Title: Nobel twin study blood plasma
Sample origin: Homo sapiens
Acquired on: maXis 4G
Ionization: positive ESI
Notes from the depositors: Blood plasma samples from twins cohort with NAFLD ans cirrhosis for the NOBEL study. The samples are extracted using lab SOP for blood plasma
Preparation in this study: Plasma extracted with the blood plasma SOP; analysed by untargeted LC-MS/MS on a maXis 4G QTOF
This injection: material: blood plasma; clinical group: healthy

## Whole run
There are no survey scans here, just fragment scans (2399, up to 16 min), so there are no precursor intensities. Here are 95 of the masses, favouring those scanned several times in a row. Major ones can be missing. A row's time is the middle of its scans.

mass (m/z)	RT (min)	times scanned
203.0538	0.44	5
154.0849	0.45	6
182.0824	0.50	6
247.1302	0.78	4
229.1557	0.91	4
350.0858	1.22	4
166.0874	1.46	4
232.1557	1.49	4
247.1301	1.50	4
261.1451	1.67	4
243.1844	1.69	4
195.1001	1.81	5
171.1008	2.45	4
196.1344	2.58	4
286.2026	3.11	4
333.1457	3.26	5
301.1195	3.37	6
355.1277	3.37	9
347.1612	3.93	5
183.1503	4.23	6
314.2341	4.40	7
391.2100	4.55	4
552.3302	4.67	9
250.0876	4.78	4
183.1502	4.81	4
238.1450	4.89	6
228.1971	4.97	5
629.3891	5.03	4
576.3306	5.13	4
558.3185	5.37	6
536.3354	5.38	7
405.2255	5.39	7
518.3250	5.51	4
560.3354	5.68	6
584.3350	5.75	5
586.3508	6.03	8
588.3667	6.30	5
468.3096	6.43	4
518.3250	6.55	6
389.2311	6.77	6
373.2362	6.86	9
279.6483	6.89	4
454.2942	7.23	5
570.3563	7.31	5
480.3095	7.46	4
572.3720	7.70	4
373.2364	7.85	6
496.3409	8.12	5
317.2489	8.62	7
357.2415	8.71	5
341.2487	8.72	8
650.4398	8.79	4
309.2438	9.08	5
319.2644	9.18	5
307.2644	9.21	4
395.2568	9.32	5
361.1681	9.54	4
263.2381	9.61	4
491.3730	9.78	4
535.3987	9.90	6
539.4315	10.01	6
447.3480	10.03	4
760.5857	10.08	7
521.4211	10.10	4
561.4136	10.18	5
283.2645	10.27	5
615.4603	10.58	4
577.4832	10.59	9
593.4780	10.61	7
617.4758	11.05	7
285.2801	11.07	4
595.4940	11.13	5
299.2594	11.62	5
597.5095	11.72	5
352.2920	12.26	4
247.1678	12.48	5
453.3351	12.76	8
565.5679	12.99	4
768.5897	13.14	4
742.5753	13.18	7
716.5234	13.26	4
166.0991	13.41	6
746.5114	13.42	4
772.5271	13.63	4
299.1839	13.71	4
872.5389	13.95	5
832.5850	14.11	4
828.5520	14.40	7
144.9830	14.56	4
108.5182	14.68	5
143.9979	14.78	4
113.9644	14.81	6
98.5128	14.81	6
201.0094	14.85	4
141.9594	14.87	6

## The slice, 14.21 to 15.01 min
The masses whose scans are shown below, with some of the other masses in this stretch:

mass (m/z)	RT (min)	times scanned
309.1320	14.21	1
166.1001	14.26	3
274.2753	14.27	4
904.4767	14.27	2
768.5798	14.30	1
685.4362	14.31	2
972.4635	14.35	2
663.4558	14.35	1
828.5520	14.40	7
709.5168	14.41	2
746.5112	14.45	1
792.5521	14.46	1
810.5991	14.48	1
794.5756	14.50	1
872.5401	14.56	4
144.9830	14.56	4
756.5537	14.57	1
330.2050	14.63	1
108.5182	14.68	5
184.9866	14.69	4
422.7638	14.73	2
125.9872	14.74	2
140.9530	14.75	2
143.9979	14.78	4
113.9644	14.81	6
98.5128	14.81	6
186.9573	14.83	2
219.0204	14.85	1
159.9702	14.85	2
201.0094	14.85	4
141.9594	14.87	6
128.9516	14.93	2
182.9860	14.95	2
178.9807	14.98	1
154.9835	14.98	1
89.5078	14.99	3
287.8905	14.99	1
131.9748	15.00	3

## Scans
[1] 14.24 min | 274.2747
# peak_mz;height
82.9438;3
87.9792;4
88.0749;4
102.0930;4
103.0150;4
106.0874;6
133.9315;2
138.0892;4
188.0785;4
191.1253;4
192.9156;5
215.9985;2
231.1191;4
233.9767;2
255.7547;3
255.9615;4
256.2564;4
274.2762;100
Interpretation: Composition C16H36NO2+; not identified further.

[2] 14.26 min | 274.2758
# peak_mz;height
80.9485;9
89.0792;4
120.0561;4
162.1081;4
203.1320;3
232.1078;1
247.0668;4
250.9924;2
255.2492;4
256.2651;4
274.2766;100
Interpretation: Best ion formula, uncertain: C16H36NO2+. This scan alone may not settle the call.

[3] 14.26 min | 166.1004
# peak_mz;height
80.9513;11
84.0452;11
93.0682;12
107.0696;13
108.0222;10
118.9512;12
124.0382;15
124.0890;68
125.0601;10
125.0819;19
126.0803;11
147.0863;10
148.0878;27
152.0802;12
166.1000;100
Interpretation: Mass differences fit C2H2O to 124.0890.

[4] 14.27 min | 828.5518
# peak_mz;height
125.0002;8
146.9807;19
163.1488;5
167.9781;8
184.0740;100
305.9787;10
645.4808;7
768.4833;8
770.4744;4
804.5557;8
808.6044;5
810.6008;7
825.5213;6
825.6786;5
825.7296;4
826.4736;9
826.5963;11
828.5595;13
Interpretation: Ion C48H79NO8P+, likely [M+H-H2O]+ of C48H80NO9P; structure open. (p = 0.75).
Peak assignments:
828.5595: precursor
770.4744: C44H69NO8P+
184.0740: C5H15NO4P+
163.1488: C12H19+
125.0002: C2H6O4P+

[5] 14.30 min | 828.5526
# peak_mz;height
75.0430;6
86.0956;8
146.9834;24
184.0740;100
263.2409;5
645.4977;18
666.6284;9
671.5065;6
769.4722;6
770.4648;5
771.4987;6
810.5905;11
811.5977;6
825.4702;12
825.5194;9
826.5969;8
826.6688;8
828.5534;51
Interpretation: Best ion formula, uncertain: C48H79NO8P+. (p = 0.75). Class: Glycerophospholipids.
Peak assignments:
828.5534: precursor
771.4987: C45H72O8P+
184.0740: C5H15NO4P+

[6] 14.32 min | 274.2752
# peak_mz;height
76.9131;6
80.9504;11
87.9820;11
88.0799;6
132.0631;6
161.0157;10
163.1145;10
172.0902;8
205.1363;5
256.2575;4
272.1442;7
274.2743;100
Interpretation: Best ion formula, uncertain: C16H36NO2+.

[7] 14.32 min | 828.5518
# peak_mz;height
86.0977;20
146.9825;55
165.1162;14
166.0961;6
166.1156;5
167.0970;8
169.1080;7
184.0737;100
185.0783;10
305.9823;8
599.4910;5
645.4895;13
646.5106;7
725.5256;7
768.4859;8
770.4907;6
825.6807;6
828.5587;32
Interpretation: Tentatively the lipid PC 40:8;O (C48H80NO9P, [M+H-H2O]+). (p = 0.58).
Peak assignments:
828.5587: precursor
184.0737: C5H15NO4P+
165.1162: C10H15NO+•
86.0977: C5H12N+

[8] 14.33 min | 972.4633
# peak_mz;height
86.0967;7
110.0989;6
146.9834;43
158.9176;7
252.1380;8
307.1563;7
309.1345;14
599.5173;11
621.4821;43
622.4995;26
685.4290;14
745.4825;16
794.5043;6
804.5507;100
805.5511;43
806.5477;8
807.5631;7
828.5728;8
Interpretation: Fragments with one fitting formula: 86.0967 C5H12N+.

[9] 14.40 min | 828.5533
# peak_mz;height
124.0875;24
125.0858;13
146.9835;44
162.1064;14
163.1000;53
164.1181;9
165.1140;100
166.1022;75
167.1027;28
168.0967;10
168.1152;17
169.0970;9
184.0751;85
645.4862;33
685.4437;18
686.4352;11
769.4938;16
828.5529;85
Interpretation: Tentatively the lipid PC 40:9 (C48H78NO8P, [M+H]+). (p = 0.59).
Peak assignments:
828.5529: precursor
686.4352: C40H63O7P+•
184.0751: C5H15NO4P+
165.1140: C7H17O4+
163.1000: C10H13NO+•

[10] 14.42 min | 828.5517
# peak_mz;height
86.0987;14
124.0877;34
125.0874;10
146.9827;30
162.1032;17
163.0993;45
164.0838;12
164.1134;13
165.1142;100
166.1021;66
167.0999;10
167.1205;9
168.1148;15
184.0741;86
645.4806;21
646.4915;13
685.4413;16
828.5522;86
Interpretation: Tentatively the lipid PC 40:9 (C48H78NO8P, [M+H]+). (p = 0.60).
Peak assignments:
828.5522: precursor
184.0741: C5H15NO4P+
165.1142: C7H17O4+
163.0993: C10H13NO+•

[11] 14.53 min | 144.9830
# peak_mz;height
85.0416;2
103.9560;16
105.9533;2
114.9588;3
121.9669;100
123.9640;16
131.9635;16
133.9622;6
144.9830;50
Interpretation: Likely inorganic or metal-containing ion. (p = 0.80)

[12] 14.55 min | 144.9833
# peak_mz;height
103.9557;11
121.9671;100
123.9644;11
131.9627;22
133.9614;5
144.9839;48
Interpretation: Likely inorganic or metal-containing ion. (p = 0.80)

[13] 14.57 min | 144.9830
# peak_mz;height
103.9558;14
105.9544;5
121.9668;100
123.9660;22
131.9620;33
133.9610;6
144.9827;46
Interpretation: Likely inorganic or metal-containing ion. (p = 0.80)

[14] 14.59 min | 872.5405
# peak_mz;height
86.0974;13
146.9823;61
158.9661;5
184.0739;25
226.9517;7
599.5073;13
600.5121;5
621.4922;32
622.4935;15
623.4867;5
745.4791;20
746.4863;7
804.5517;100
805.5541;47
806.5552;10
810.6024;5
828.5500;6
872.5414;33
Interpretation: Best ion formula, uncertain: C47H80NNaO10P+. Another ion of the same compound would help confirm this. (p = 0.58).
Peak assignments:
872.5414: precursor
828.5500: C46H80NNaO8P+
146.9823: C2H5NaO4P+
86.0974: C5H12N+

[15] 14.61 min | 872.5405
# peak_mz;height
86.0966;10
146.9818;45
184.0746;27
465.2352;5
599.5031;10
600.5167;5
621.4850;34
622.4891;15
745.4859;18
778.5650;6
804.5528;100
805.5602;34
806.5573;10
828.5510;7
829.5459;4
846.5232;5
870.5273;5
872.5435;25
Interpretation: Best ion formula, uncertain: C47H80NNaO10P+. Another ion of the same compound would help confirm this. (p = 0.55).
Peak assignments:
872.5435: precursor
829.5459: C46H79NaO9P+
828.5510: C46H80NNaO8P+
805.5602: C46H80NO8P+•
778.5650: C46H77NNaO7+
146.9818: C2H5NaO4P+
86.0966: C5H12N+

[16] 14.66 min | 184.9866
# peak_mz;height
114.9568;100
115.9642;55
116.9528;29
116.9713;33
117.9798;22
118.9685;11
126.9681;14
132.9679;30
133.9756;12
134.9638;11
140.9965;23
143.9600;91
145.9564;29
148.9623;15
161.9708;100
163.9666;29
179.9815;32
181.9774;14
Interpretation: Likely inorganic or metal-containing ion. (p = 0.80)

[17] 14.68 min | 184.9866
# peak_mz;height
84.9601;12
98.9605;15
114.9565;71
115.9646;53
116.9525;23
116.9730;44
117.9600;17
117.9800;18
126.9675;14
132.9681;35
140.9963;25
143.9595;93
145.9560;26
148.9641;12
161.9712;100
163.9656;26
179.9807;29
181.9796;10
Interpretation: Likely inorganic or metal-containing ion. (p = 0.80)

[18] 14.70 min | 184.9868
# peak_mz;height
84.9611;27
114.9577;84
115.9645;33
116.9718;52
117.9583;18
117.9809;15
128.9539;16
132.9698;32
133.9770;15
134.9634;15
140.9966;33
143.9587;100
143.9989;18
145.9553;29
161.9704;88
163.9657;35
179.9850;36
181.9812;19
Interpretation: Likely inorganic or metal-containing ion. (p = 0.80)

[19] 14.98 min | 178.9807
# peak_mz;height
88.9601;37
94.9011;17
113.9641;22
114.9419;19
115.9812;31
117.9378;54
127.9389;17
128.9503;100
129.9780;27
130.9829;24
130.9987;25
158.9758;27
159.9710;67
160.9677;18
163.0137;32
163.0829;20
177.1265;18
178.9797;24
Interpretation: Mass differences fit HF to 158.9758.

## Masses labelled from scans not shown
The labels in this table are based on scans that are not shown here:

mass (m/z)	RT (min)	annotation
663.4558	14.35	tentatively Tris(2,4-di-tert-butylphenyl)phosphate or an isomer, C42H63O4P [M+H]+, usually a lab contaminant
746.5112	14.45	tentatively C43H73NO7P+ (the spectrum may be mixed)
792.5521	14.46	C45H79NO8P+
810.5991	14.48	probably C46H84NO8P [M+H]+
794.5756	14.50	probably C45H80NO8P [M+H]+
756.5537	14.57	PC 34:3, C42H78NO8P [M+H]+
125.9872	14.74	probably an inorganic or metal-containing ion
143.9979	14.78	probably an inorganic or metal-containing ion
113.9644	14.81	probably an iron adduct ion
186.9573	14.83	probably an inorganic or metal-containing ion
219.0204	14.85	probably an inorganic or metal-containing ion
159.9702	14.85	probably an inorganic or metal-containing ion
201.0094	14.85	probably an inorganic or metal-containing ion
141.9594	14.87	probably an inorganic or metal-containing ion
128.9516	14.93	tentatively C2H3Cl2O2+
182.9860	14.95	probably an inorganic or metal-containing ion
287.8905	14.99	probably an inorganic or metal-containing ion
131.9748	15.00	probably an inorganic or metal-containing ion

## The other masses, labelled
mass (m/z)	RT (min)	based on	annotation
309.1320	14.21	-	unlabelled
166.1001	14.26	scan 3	unlabelled
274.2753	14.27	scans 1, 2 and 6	probably C16H36NO2+
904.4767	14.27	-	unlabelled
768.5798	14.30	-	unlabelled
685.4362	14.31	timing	probably [M+Na]+ of the molecule that gives 663.4558 (tentatively Tris(2,4-di-tert-butylphenyl)phosphate or an isomer), usually a lab contaminant
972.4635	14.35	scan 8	unlabelled
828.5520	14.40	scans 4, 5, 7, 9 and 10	tentatively PC 40:8;O, C48H80NO9P [M+H-H2O]+
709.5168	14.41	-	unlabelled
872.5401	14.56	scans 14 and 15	tentatively C47H80NNaO10P+
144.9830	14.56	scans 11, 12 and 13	probably an inorganic or metal-containing ion
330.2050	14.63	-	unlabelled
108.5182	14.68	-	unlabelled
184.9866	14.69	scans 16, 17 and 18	probably an inorganic or metal-containing ion
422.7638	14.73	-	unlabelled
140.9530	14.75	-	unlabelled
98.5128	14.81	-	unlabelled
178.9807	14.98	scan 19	unlabelled
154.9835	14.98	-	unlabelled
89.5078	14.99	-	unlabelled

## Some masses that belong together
- At 14.35 min, 2 masses probably come from one molecule, tentatively Tris(2,4-di-tert-butylphenyl)phosphate or an isomer (C42H63O4P), usually a lab contaminant: 663.4558 [M+H]+ and 685.4362 [M+Na]+.